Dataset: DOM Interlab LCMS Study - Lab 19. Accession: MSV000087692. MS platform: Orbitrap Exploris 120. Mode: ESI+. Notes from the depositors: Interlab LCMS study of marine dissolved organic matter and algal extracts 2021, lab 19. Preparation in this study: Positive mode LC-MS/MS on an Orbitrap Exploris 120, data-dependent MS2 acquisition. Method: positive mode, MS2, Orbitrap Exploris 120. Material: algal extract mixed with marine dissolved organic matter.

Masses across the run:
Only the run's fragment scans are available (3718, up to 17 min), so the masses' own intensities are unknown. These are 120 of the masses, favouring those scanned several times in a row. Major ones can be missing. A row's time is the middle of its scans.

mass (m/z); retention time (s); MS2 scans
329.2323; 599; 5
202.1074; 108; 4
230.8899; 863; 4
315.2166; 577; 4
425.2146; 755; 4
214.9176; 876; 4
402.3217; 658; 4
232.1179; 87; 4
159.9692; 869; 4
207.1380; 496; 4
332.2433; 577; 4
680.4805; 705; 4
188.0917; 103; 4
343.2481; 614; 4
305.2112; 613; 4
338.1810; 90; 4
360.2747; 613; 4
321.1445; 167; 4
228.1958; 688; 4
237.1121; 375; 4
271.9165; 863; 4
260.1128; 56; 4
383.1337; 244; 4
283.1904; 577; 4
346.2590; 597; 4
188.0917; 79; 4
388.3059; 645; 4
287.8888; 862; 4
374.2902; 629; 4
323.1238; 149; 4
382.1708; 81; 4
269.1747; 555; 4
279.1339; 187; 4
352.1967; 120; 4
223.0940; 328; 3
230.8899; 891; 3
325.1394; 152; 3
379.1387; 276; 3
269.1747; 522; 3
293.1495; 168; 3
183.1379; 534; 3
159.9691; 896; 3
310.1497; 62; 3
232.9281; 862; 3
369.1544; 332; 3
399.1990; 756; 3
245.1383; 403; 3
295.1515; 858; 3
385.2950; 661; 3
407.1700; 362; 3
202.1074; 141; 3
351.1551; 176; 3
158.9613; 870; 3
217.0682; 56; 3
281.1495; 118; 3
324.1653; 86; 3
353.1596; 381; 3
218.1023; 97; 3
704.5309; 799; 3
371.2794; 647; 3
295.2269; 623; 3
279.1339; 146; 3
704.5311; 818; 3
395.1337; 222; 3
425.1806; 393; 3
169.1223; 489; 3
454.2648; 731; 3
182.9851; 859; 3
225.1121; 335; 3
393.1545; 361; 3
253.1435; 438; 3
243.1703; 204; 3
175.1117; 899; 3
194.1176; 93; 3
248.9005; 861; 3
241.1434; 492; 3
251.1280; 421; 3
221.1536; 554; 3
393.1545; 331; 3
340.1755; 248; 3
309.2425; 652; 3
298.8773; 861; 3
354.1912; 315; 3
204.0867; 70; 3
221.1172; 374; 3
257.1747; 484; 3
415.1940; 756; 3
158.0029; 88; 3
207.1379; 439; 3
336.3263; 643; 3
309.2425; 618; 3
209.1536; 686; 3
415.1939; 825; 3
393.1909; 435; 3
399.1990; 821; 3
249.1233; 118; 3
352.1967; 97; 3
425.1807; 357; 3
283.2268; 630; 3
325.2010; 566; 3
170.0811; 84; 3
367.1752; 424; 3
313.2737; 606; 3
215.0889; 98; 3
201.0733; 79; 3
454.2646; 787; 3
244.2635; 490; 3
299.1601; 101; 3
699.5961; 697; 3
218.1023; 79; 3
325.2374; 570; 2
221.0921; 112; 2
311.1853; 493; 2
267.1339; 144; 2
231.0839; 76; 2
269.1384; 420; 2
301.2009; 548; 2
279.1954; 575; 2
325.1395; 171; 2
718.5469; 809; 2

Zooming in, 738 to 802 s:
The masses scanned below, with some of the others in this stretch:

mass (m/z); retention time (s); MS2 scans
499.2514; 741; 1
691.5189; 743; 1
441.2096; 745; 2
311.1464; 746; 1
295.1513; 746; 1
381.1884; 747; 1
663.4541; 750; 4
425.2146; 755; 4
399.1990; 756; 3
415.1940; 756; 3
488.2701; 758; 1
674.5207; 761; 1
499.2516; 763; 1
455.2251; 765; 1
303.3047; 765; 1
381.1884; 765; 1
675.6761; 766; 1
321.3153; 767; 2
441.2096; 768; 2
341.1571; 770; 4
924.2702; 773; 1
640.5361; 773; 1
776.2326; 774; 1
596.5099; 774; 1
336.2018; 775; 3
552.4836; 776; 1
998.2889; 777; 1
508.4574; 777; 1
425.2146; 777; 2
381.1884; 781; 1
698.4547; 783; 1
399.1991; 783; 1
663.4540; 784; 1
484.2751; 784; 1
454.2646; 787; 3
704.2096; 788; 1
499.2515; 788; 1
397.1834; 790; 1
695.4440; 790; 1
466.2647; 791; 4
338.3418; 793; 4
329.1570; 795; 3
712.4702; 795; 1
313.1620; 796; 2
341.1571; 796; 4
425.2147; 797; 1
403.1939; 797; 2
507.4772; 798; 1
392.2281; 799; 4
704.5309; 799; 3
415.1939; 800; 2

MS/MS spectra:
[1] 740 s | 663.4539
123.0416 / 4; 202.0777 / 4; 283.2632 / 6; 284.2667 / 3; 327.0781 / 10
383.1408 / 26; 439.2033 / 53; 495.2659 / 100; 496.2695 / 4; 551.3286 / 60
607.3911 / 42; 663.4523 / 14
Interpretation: C42H63O4P, seen as [M+H]+. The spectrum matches Tris(2,4-di-tert-butylphenyl)phosphate, CC(C)(C)c1ccc(OP(=O)(Oc2ccc(C(C)(C)C)cc2C(C)(C)C)Oc2ccc(C(C)(C)C)cc2C(C)(C)C)c(C(C)(C)C)c1 (MSI level 2). (Organic phosphoric acids and derivatives).
Peak formulas, by exact mass: 663.4523 precursor | 607.3911 C38H56O4P+ (C4H8 lost) | 551.3286 C34H48O4P+ (C8H16 lost) | 495.2659 C30H40O4P+ (C12H24 lost) | 439.2033 C26H32O4P+ | 383.1408 C22H24O4P+

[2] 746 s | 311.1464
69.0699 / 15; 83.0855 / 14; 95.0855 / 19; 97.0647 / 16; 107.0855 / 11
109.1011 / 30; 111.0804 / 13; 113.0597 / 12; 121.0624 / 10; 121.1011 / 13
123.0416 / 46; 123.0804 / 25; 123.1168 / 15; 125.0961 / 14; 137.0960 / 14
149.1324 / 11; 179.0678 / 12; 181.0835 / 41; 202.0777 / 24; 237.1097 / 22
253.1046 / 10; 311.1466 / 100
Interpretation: Best ion formula, uncertain: C14H24NaO6+.
Peak formulas, by exact mass: 311.1466 precursor | 253.1046 C11H18NaO5+ (C3H6O lost) | 237.1097 C11H18NaO4+ (C3H6O2 lost) | 181.0835 C8H14NaO3+ (C6H10O3 lost) | 179.0678 C8H12NaO3+ (C6H12O3 lost) | 149.1324 C11H17+ (C3H7NaO6 lost) | 137.0960 C9H13O+ (C5H11NaO5 lost) | 125.0961 C8H13O+ (C6H11NaO5 lost) | 123.1168 C9H15+ (C5H9NaO6 lost) | 123.0416 C5H8NaO2+ (C9H16O4 lost) | 121.0624 C6H10NaO+ (C8H14O5 lost) | 113.0597 C6H9O2+ (C8H15NaO4 lost) | 111.0804 C7H11O+ | 109.1011 C8H13+ | 107.0855 C8H11+ | 97.0647 C6H9O+ | 95.0855 C7H11+ | 83.0855 C6H11+ | 69.0699 C5H9+

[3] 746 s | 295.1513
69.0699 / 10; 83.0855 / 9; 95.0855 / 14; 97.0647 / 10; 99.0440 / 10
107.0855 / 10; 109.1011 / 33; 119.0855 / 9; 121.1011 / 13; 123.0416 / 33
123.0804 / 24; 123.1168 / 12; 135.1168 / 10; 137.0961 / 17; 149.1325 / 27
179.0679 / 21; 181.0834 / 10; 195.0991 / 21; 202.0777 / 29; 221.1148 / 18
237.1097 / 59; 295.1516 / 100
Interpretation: Probably not a sample metabolite as such: magnesium adduct ion, MgC16H24O2Na+.

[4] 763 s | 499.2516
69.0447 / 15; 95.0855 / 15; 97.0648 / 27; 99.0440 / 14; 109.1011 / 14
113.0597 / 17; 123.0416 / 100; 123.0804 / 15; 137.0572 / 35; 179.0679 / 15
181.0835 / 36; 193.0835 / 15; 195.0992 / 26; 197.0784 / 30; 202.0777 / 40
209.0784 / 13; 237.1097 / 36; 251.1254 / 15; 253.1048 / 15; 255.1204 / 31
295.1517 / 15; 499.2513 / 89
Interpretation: C23H40NaO10+; most likely C23H40O10 as [M+Na]+. No structure assigned.
Peak formulas, by exact mass: 499.2513 precursor | 295.1517 C14H24NaO5+ | 255.1204 C11H20NaO5+ | 253.1048 C11H18NaO5+ | 251.1254 C12H20NaO4+ | 237.1097 C11H18NaO4+ | 209.0784 C9H14NaO4+ | 197.0784 C8H14NaO4+ | 195.0992 C9H16NaO3+ | 193.0835 C9H14NaO3+ | 181.0835 C8H14NaO3+ | 179.0679 C8H12NaO3+ | 137.0572 C6H10NaO2+ | 123.0416 C5H8NaO2+ | 113.0597 C6H9O2+ | 109.1011 C8H13+ | 99.0440 C5H7O2+ | 97.0648 C6H9O+ | 95.0855 C7H11+

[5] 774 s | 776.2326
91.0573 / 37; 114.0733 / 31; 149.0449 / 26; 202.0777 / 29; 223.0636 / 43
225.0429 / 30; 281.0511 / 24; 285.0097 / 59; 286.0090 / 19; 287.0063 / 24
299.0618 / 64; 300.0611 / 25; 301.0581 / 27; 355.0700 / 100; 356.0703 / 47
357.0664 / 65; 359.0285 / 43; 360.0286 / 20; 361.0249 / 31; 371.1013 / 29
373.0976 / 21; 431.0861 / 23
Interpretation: By mass alone: 149.0449 C5H9O5+.

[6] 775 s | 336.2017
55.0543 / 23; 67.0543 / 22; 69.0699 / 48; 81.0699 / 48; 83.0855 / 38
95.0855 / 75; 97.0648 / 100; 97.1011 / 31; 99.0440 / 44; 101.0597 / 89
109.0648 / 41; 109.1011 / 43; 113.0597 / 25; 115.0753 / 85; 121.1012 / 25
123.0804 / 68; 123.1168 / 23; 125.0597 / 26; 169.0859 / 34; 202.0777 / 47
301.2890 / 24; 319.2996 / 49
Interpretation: C15H30NO7+; most likely C15H26O7 as [M+NH4]+. No structure assigned.
Peak formulas, by exact mass: 169.0859 C9H13O3+ | 125.0597 C7H9O2+ | 123.1168 C9H15+ | 115.0753 C6H11O2+ | 113.0597 C6H9O2+ | 109.1011 C8H13+ | 109.0648 C7H9O+ | 101.0597 C5H9O2+ | 99.0440 C5H7O2+ | 97.1011 C7H13+ | 97.0648 C6H9O+ | 95.0855 C7H11+ | 83.0855 C6H11+ | 81.0699 C6H9+ | 69.0699 C5H9+ | 67.0543 C5H7+ | 55.0543 C4H7+

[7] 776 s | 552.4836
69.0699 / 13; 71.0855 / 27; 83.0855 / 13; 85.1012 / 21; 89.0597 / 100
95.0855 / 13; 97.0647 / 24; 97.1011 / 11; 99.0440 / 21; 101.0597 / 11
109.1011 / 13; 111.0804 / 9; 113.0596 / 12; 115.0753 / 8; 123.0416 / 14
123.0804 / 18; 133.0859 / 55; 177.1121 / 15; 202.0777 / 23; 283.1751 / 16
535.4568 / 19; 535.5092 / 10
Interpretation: Tentatively CCCCCCCCCCCCCCCCCCOCCOCCOCCOCCOCCOCCO or a related isomer (C30H62O7, [M+NH4]+).
Candidates for C30H62O7 [M+NH4]+, with the chance of each: CCCCCCCCCCCCCCCCCCOCCOCCOCCOCCOCCOCCO, p=37% | something else, p=63%
Peak formulas, by exact mass: 535.4568 C30H63O7+ (NH3 lost) | 283.1751 C12H27O7+ | 115.0753 C6H11O2+ | 113.0596 C6H9O2+ | 111.0804 C7H11O+ | 109.1011 C8H13+ | 101.0597 C5H9O2+ | 99.0440 C5H7O2+ | 97.1011 C7H13+ | 97.0647 C6H9O+ | 95.0855 C7H11+ | 85.1012 C6H13+ | 83.0855 C6H11+ | 71.0855 C5H11+ | 69.0699 C5H9+

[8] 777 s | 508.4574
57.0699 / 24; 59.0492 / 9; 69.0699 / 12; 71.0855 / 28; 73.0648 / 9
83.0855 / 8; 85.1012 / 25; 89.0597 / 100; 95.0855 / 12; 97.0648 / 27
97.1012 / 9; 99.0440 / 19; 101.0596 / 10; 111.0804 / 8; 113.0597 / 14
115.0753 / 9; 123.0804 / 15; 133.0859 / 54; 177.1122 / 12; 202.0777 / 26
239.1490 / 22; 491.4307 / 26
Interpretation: Tentatively 2-[2-[2-[2-(2-octadecoxyethoxy)ethoxy]ethoxy]ethoxy]ethanol, CCCCCCCCCCCCCCCCCCOCCOCCOCCOCCOCCO or a related isomer (C28H58O6, [M+NH4]+).
Candidates for C28H58O6 [M+NH4]+, with the chance of each: 2-[2-[2-[2-(2-octadecoxyethoxy)ethoxy]ethoxy]ethoxy]ethanol, CCCCCCCCCCCCCCCCCCOCCOCCOCCOCCOCCO, p=32% | something else, p=68%
Peak formulas, by exact mass: 491.4307 C28H59O6+ (NH3 lost) | 239.1490 C10H23O6+ | 115.0753 C6H11O2+ | 113.0597 C6H9O2+ | 111.0804 C7H11O+ | 101.0596 C5H9O2+ | 99.0440 C5H7O2+ | 97.1012 C7H13+ | 97.0648 C6H9O+ | 95.0855 C7H11+ | 85.1012 C6H13+ | 83.0855 C6H11+ | 73.0648 C4H9O+ | 71.0855 C5H11+ | 69.0699 C5H9+ | 59.0492 C3H7O+ | 57.0699 C4H9+

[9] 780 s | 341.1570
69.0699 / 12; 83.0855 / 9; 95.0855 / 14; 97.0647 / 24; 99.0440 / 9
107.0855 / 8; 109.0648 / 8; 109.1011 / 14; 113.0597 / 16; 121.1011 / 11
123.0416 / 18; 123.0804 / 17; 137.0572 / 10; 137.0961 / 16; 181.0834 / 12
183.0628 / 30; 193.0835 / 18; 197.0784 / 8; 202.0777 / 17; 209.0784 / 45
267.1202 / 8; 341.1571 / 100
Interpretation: C15H26NaO7+; most likely C15H26O7 as [M+Na]+. No structure assigned.
Peak formulas, by exact mass: 341.1571 precursor | 267.1202 C12H20NaO5+ (C3H6O2 lost) | 209.0784 C9H14NaO4+ (C6H12O3 lost) | 197.0784 C8H14NaO4+ (C7H12O3 lost) | 193.0835 C9H14NaO3+ (C6H12O4 lost) | 183.0628 C7H12NaO4+ (C8H14O3 lost) | 181.0834 C8H14NaO3+ (C7H12O4 lost) | 137.0961 C9H13O+ | 137.0572 C6H10NaO2+ | 123.0416 C5H8NaO2+ | 113.0597 C6H9O2+ | 109.1011 C8H13+ | 109.0648 C7H9O+ | 107.0855 C8H11+ | 99.0440 C5H7O2+ | 97.0647 C6H9O+ | 95.0855 C7H11+ | 83.0855 C6H11+ | 69.0699 C5H9+

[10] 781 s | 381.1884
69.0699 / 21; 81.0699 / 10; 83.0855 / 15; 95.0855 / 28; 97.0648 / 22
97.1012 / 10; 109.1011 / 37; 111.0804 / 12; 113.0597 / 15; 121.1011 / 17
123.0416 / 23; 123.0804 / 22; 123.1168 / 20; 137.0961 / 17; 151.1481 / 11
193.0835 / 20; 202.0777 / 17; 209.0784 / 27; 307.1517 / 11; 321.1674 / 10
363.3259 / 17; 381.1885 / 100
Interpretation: C18H30NaO7+; most likely C18H30O7 as [M+Na]+. No structure assigned.
Peak formulas, by exact mass: 381.1885 precursor | 321.1674 C16H26NaO5+ (C2H4O2 lost) | 307.1517 C15H24NaO5+ (C3H6O2 lost) | 209.0784 C9H14NaO4+ (C9H16O3 lost) | 193.0835 C9H14NaO3+ (C9H16O4 lost) | 151.1481 C11H19+ | 137.0961 C9H13O+ | 123.1168 C9H15+ | 123.0416 C5H8NaO2+ | 113.0597 C6H9O2+ | 111.0804 C7H11O+ | 109.1011 C8H13+ | 97.1012 C7H13+ | 97.0648 C6H9O+ | 95.0855 C7H11+ | 83.0855 C6H11+ | 81.0699 C6H9+ | 69.0699 C5H9+

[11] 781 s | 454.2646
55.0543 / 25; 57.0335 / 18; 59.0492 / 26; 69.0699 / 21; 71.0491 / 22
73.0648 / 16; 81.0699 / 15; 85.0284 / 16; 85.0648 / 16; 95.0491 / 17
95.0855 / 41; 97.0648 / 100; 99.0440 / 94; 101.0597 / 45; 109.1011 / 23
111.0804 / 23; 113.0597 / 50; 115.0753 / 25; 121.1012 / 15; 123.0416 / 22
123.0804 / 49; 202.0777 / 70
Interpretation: C20H40NO10+; most likely C20H36O10 as [M+NH4]+. No structure assigned.
Peak formulas, by exact mass: 115.0753 C6H11O2+ | 113.0597 C6H9O2+ | 111.0804 C7H11O+ | 109.1011 C8H13+ | 101.0597 C5H9O2+ | 99.0440 C5H7O2+ | 97.0648 C6H9O+ | 95.0855 C7H11+ | 95.0491 C6H7O+ | 85.0648 C5H9O+ | 85.0284 C4H5O2+ | 81.0699 C6H9+ | 73.0648 C4H9O+ | 71.0491 C4H7O+ | 69.0699 C5H9+ | 59.0492 C3H7O+ | 57.0335 C3H5O+ | 55.0543 C4H7+

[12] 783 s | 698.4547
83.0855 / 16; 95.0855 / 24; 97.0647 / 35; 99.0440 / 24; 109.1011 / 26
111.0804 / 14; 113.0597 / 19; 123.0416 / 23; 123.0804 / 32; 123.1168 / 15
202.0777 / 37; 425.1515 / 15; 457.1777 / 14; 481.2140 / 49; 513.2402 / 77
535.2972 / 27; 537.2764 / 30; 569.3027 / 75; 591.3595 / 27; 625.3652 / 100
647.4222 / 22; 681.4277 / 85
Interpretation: Mass differences fit NH3 to 681.4277. By mass alone: 123.1168 C9H15+, 113.0597 C6H9O2+, 111.0804 C7H11O+, 109.1011 C8H13+, 99.0440 C5H7O2+, 97.0647 C6H9O+, 95.0855 C7H11+, 83.0855 C6H11+.

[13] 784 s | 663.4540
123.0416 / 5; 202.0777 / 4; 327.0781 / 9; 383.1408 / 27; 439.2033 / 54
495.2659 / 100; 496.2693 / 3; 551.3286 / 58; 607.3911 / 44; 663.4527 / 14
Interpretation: Putatively Tris(2,4-di-tert-butylphenyl)phosphate (C42H63O4P, [M+H]+): CC(C)(C)c1ccc(OP(=O)(Oc2ccc(C(C)(C)C)cc2C(C)(C)C)Oc2ccc(C(C)(C)C)cc2C(C)(C)C)c(C(C)(C)C)c1. Compound class: Organic acids and derivatives / Organic phosphoric acids and derivatives.
Peak formulas, by exact mass: 663.4527 precursor | 607.3911 C38H56O4P+ (C4H8 lost) | 551.3286 C34H48O4P+ (C8H16 lost) | 495.2659 C30H40O4P+ (C12H24 lost) | 439.2033 C26H32O4P+ | 383.1408 C22H24O4P+

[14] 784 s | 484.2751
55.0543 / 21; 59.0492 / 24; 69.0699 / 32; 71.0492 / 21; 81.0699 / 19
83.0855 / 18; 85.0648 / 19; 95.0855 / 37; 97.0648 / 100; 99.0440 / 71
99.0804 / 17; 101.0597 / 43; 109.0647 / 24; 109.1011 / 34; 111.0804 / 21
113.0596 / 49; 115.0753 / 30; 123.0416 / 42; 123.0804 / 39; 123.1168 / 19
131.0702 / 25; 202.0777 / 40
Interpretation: Best ion formula, uncertain: C21H42NO11+.
Peak formulas, by exact mass: 131.0702 C6H11O3+ | 123.1168 C9H15+ | 115.0753 C6H11O2+ | 113.0596 C6H9O2+ | 111.0804 C7H11O+ | 109.1011 C8H13+ | 109.0647 C7H9O+ | 101.0597 C5H9O2+ | 99.0804 C6H11O+ | 99.0440 C5H7O2+ | 97.0648 C6H9O+ | 95.0855 C7H11+ | 85.0648 C5H9O+ | 83.0855 C6H11+ | 81.0699 C6H9+ | 71.0492 C4H7O+ | 69.0699 C5H9+ | 59.0492 C3H7O+ | 55.0543 C4H7+

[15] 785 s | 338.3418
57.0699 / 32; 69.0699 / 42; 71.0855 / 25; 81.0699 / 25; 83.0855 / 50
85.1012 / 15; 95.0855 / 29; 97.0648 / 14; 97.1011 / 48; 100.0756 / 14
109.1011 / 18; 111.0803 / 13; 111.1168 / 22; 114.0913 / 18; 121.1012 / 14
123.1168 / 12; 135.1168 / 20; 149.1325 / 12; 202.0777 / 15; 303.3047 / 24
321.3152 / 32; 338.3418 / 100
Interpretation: C22H44NO+; most likely C22H43NO as [M+H]+. No structure assigned. Class: Fatty Acyls.
Peak formulas, by exact mass: 338.3418 precursor | 321.3152 C22H41O+ (NH3 lost) | 303.3047 C22H39+ (H2O + NH3 lost) | 149.1325 C11H17+ | 135.1168 C10H15+ | 123.1168 C9H15+ | 114.0913 C6H12NO+ | 111.1168 C8H15+ | 111.0803 C7H11O+ | 109.1011 C8H13+ | 100.0756 C5H10NO+ | 97.1011 C7H13+ | 97.0648 C6H9O+ | 95.0855 C7H11+ | 85.1012 C6H13+ | 83.0855 C6H11+ | 81.0699 C6H9+ | 71.0855 C5H11+ | 69.0699 C5H9+ | 57.0699 C4H9+

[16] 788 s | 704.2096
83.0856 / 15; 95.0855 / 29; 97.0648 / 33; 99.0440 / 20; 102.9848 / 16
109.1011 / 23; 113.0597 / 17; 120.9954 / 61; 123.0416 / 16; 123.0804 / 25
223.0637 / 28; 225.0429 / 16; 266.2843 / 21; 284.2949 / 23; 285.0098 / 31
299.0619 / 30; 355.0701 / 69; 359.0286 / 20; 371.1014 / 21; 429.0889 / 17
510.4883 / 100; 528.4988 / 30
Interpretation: Likely siloxane background ion.

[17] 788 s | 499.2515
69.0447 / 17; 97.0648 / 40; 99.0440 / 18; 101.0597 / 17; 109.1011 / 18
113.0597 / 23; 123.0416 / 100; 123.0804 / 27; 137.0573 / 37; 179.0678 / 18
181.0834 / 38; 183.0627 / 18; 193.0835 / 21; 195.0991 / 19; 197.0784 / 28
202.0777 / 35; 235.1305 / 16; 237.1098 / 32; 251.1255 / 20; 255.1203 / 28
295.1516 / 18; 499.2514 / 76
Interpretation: C23H40NaO10+; most likely C23H40O10 as [M+Na]+. No structure assigned.
Peak formulas, by exact mass: 499.2514 precursor | 295.1516 C14H24NaO5+ | 255.1203 C11H20NaO5+ | 251.1255 C12H20NaO4+ | 237.1098 C11H18NaO4+ | 235.1305 C12H20NaO3+ | 197.0784 C8H14NaO4+ | 195.0991 C9H16NaO3+ | 193.0835 C9H14NaO3+ | 183.0627 C7H12NaO4+ | 181.0834 C8H14NaO3+ | 179.0678 C8H12NaO3+ | 137.0573 C6H10NaO2+ | 123.0416 C5H8NaO2+ | 113.0597 C6H9O2+ | 109.1011 C8H13+ | 101.0597 C5H9O2+ | 99.0440 C5H7O2+ | 97.0648 C6H9O+

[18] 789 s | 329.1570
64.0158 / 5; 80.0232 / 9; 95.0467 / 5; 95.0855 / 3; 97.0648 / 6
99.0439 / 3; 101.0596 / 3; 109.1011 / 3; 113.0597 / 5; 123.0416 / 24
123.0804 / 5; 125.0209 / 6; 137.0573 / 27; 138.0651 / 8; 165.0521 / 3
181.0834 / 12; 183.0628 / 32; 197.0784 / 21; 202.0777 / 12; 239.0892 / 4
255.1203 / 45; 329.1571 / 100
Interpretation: C14H26NaO7+; most likely C14H26O7 as [M+Na]+. No structure assigned.
Peak formulas, by exact mass: 329.1571 precursor | 255.1203 C11H20NaO5+ (C3H6O2 lost) | 239.0892 C10H16NaO5+ (C4H10O2 lost) | 197.0784 C8H14NaO4+ (C6H12O3 lost) | 183.0628 C7H12NaO4+ (C7H14O3 lost) | 181.0834 C8H14NaO3+ (C6H12O4 lost) | 165.0521 C7H10NaO3+ (C7H16O4 lost) | 137.0573 C6H10NaO2+ (C8H16O5 lost) | 125.0209 C4H6NaO3+ | 123.0416 C5H8NaO2+ | 113.0597 C6H9O2+ | 109.1011 C8H13+ | 101.0596 C5H9O2+ | 99.0439 C5H7O2+ | 97.0648 C6H9O+ | 95.0855 C7H11+ | 95.0467 C4H8NaO+

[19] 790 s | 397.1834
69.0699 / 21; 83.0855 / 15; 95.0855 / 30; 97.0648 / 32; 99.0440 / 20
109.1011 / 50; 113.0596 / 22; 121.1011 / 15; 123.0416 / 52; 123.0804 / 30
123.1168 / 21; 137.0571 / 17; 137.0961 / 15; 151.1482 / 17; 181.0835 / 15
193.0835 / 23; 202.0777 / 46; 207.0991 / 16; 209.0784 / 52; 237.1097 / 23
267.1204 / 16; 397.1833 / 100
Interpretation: C18H30NaO8+; most likely C18H30O8 as [M+Na]+. No structure assigned. Another ion of the same compound would help confirm this.
Peak formulas, by exact mass: 397.1833 precursor | 267.1204 C12H20NaO5+ (C6H10O3 lost) | 237.1097 C11H18NaO4+ (C7H12O4 lost) | 209.0784 C9H14NaO4+ (C9H16O4 lost) | 207.0991 C10H16NaO3+ (C8H14O5 lost) | 193.0835 C9H14NaO3+ | 181.0835 C8H14NaO3+ | 151.1482 C11H19+ | 137.0961 C9H13O+ | 137.0571 C6H10NaO2+ | 123.1168 C9H15+ | 123.0416 C5H8NaO2+ | 113.0596 C6H9O2+ | 109.1011 C8H13+ | 99.0440 C5H7O2+ | 97.0648 C6H9O+ | 95.0855 C7H11+ | 83.0855 C6H11+ | 69.0699 C5H9+

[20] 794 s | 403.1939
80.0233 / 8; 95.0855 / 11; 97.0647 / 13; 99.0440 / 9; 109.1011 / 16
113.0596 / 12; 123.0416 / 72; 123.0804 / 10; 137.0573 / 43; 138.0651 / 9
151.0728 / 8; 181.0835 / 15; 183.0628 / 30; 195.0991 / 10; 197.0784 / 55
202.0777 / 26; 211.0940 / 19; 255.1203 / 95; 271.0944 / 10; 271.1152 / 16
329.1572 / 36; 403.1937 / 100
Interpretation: Best ion formula, uncertain: C17H32NaO9+.
Peak formulas, by exact mass: 403.1937 precursor | 329.1572 C14H26NaO7+ (C3H6O2 lost) | 271.1152 C11H20NaO6+ (C6H12O3 lost) | 255.1203 C11H20NaO5+ (C6H12O4 lost) | 211.0940 C9H16NaO4+ (C8H16O5 lost) | 197.0784 C8H14NaO4+ | 195.0991 C9H16NaO3+ | 183.0628 C7H12NaO4+ | 181.0835 C8H14NaO3+ | 151.0728 C7H12NaO2+ | 137.0573 C6H10NaO2+ | 123.0416 C5H8NaO2+ | 113.0596 C6H9O2+ | 109.1011 C8H13+ | 99.0440 C5H7O2+ | 97.0647 C6H9O+ | 95.0855 C7H11+

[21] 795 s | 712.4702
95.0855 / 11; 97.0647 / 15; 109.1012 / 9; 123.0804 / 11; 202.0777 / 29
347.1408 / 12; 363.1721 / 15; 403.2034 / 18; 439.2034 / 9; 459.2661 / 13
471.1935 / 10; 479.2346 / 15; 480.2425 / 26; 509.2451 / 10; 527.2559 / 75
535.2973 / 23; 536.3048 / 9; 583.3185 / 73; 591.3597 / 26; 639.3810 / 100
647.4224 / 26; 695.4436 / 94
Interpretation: Mass differences fit NH3 to 695.4436. By mass alone: 109.1012 C8H13+, 97.0647 C6H9O+, 95.0855 C7H11+.

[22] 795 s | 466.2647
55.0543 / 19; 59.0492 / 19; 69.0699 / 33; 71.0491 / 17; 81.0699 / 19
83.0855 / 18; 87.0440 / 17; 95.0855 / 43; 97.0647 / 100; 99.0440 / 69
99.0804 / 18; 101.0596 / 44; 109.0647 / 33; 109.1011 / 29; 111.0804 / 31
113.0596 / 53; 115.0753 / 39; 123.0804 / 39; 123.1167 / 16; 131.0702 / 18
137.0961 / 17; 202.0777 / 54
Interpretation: C21H40NO10+; most likely C21H36O10 as [M+NH4]+. No structure assigned.
Peak formulas, by exact mass: 137.0961 C9H13O+ | 131.0702 C6H11O3+ | 123.1167 C9H15+ | 115.0753 C6H11O2+ | 113.0596 C6H9O2+ | 111.0804 C7H11O+ | 109.1011 C8H13+ | 109.0647 C7H9O+ | 101.0596 C5H9O2+ | 99.0804 C6H11O+ | 99.0440 C5H7O2+ | 97.0647 C6H9O+ | 95.0855 C7H11+ | 87.0440 C4H7O2+ | 83.0855 C6H11+ | 81.0699 C6H9+ | 71.0491 C4H7O+ | 69.0699 C5H9+ | 59.0492 C3H7O+ | 55.0543 C4H7+

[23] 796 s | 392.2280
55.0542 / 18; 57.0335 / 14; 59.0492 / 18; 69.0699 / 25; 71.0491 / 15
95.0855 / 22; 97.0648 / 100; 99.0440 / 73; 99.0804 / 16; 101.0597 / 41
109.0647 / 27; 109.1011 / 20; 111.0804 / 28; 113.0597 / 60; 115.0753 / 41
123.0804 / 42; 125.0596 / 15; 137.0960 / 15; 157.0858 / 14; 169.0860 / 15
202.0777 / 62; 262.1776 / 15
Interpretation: C18H34NO8+; most likely C18H30O8 as [M+NH4]+. No structure assigned.
Peak formulas, by exact mass: 169.0860 C9H13O3+ | 157.0858 C8H13O3+ | 137.0960 C9H13O+ | 125.0596 C7H9O2+ | 115.0753 C6H11O2+ | 113.0597 C6H9O2+ | 111.0804 C7H11O+ | 109.1011 C8H13+ | 109.0647 C7H9O+ | 101.0597 C5H9O2+ | 99.0804 C6H11O+ | 99.0440 C5H7O2+ | 97.0648 C6H9O+ | 95.0855 C7H11+ | 71.0491 C4H7O+ | 69.0699 C5H9+ | 59.0492 C3H7O+ | 57.0335 C3H5O+ | 55.0542 C4H7+

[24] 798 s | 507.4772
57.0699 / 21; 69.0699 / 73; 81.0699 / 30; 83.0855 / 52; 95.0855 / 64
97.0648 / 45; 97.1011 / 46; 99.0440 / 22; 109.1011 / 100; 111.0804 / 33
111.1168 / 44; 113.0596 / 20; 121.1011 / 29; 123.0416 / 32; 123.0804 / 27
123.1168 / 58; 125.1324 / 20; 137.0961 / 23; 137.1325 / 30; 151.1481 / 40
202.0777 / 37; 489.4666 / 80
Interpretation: The ion is C33H63O3+.
Peak formulas, by exact mass: 489.4666 C33H61O2+ (H2O lost) | 151.1481 C11H19+ | 137.1325 C10H17+ | 137.0961 C9H13O+ | 125.1324 C9H17+ | 123.1168 C9H15+ | 113.0596 C6H9O2+ | 111.1168 C8H15+ | 111.0804 C7H11O+ | 109.1011 C8H13+ | 99.0440 C5H7O2+ | 97.1011 C7H13+ | 97.0648 C6H9O+ | 95.0855 C7H11+ | 83.0855 C6H11+ | 81.0699 C6H9+ | 69.0699 C5H9+ | 57.0699 C4H9+

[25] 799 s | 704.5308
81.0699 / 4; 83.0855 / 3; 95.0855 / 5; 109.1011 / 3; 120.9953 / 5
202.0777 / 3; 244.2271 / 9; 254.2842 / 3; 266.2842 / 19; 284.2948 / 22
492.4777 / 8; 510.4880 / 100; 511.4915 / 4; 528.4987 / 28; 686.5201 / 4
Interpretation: C38H74NO10+; most likely C38H73NO10 as [M+H]+. No structure assigned. Class: Sphingolipids.
Candidates for C38H73NO10 [M+H]+, with the chance of each: Alpha-Galactouronosylceramide II, CCCCCCCCCCCCCCCC(O)C(COC1OC(C(=O)O)C(O)C(O)C1O)NC(=O)C(O)CCCCCCCCCCCC, p=50% | something else, p=50%
Peak formulas, by exact mass: 686.5201 C38H72NO9+ (H2O lost) | 528.4987 C32H66NO4+ (C6H8O6 lost) | 510.4880 C32H64NO3+ (C6H10O7 lost) | 492.4777 C32H62NO2+ | 284.2948 C18H38NO+ | 266.2842 C18H36N+ | 244.2271 C14H30NO2+ | 95.0855 C7H11+ | 81.0699 C6H9+

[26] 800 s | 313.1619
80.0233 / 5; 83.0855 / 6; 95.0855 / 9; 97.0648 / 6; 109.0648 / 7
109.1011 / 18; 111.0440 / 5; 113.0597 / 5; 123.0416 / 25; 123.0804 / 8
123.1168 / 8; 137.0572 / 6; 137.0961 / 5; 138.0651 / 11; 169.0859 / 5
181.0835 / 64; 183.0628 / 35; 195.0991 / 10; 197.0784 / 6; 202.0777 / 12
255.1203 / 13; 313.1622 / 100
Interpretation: C14H26NaO6+; most likely C14H26O6 as [M+Na]+. No structure assigned.
Peak formulas, by exact mass: 313.1622 precursor | 255.1203 C11H20NaO5+ (C3H6O lost) | 197.0784 C8H14NaO4+ (C6H12O2 lost) | 195.0991 C9H16NaO3+ (C5H10O3 lost) | 183.0628 C7H12NaO4+ (C7H14O2 lost) | 181.0835 C8H14NaO3+ (C6H12O3 lost) | 169.0859 C9H13O3+ | 137.0961 C9H13O+ | 137.0572 C6H10NaO2+ (C8H16O4 lost) | 123.1168 C9H15+ (C5H11NaO6 lost) | 123.0416 C5H8NaO2+ (C9H18O4 lost) | 113.0597 C6H9O2+ | 111.0440 C6H7O2+ | 109.1011 C8H13+ | 109.0648 C7H9O+ | 97.0648 C6H9O+ | 95.0855 C7H11+ | 83.0855 C6H11+

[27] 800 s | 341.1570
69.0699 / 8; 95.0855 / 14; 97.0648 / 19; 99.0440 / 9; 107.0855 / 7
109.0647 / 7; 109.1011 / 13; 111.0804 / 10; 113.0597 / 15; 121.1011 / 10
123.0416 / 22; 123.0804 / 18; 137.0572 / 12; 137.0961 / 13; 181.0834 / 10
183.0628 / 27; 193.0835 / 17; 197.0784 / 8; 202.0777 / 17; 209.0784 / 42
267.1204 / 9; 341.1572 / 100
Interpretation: C15H26NaO7+; most likely C15H26O7 as [M+Na]+. No structure assigned.
Peak formulas, by exact mass: 341.1572 precursor | 267.1204 C12H20NaO5+ (C3H6O2 lost) | 209.0784 C9H14NaO4+ (C6H12O3 lost) | 197.0784 C8H14NaO4+ (C7H12O3 lost) | 193.0835 C9H14NaO3+ (C6H12O4 lost) | 183.0628 C7H12NaO4+ (C8H14O3 lost) | 181.0834 C8H14NaO3+ (C7H12O4 lost) | 137.0961 C9H13O+ | 137.0572 C6H10NaO2+ | 123.0416 C5H8NaO2+ | 113.0597 C6H9O2+ | 111.0804 C7H11O+ | 109.1011 C8H13+ | 109.0647 C7H9O+ | 107.0855 C8H11+ | 99.0440 C5H7O2+ | 97.0648 C6H9O+ | 95.0855 C7H11+ | 69.0699 C5H9+

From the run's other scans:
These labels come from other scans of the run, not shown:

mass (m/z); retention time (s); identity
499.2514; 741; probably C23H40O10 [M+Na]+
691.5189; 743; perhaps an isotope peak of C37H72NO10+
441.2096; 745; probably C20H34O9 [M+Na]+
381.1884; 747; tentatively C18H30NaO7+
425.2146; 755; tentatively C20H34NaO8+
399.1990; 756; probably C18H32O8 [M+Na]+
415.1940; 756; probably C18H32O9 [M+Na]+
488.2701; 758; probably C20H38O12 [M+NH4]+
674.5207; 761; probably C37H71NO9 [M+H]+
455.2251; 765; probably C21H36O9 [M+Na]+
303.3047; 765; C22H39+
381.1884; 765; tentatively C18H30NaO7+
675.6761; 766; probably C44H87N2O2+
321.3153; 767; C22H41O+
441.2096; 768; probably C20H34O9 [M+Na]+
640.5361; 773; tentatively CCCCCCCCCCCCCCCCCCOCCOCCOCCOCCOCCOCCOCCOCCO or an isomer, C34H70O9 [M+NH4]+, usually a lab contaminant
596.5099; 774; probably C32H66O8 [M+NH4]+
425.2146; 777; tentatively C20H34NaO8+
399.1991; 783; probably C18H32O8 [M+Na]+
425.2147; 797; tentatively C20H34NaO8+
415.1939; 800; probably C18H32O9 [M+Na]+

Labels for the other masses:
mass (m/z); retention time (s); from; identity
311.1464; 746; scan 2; tentatively C14H24NaO6+
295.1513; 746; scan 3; probably a magnesium adduct ion
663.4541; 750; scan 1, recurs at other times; putatively Tris(2,4-di-tert-butylphenyl)phosphate, C42H63O4P [M+H]+, usually a lab contaminant (perhaps background, or a peak's tail)
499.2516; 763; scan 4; probably C23H40O10 [M+Na]+
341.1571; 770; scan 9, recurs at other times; probably C15H26O7 [M+Na]+ (perhaps background, or a peak's tail)
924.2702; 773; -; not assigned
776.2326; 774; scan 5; not assigned
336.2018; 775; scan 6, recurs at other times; probably C15H26O7 [M+NH4]+ (perhaps background, or a peak's tail)
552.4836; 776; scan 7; tentatively CCCCCCCCCCCCCCCCCCOCCOCCOCCOCCOCCOCCO or an isomer, C30H62O7 [M+NH4]+, usually a lab contaminant
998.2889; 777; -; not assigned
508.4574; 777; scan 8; tentatively 2-[2-[2-[2-(2-octadecoxyethoxy)ethoxy]ethoxy]ethoxy]ethanol or an isomer, C28H58O6 [M+NH4]+, usually a lab contaminant
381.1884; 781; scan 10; probably C18H30O7 [M+Na]+
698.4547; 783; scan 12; not assigned
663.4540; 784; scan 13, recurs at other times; putatively Tris(2,4-di-tert-butylphenyl)phosphate, C42H63O4P [M+H]+, usually a lab contaminant (perhaps background, or a peak's tail)
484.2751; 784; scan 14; tentatively C21H42NO11+
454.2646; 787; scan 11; probably C20H36O10 [M+NH4]+
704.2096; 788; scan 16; probably a siloxane background ion
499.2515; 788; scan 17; probably C23H40O10 [M+Na]+
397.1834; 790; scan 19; probably C18H30O8 [M+Na]+
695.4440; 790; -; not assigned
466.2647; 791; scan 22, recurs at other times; probably C21H36O10 [M+NH4]+ (perhaps background, or a peak's tail)
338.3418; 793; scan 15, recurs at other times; probably C22H43NO [M+H]+ (perhaps background, or a peak's tail)
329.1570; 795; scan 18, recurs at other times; probably C14H26O7 [M+Na]+ (perhaps background, or a peak's tail)
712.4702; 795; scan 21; not assigned
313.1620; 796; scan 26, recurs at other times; probably C14H26O6 [M+Na]+ (perhaps background, or a peak's tail)
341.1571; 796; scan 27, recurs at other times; probably C15H26O7 [M+Na]+ (perhaps background, or a peak's tail)
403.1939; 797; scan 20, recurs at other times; tentatively C17H32NaO9+ (perhaps background, or a peak's tail)
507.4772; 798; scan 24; C33H63O3+
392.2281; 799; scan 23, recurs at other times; probably C18H30O8 [M+NH4]+ (perhaps background, or a peak's tail)
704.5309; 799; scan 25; probably C38H73NO10 [M+H]+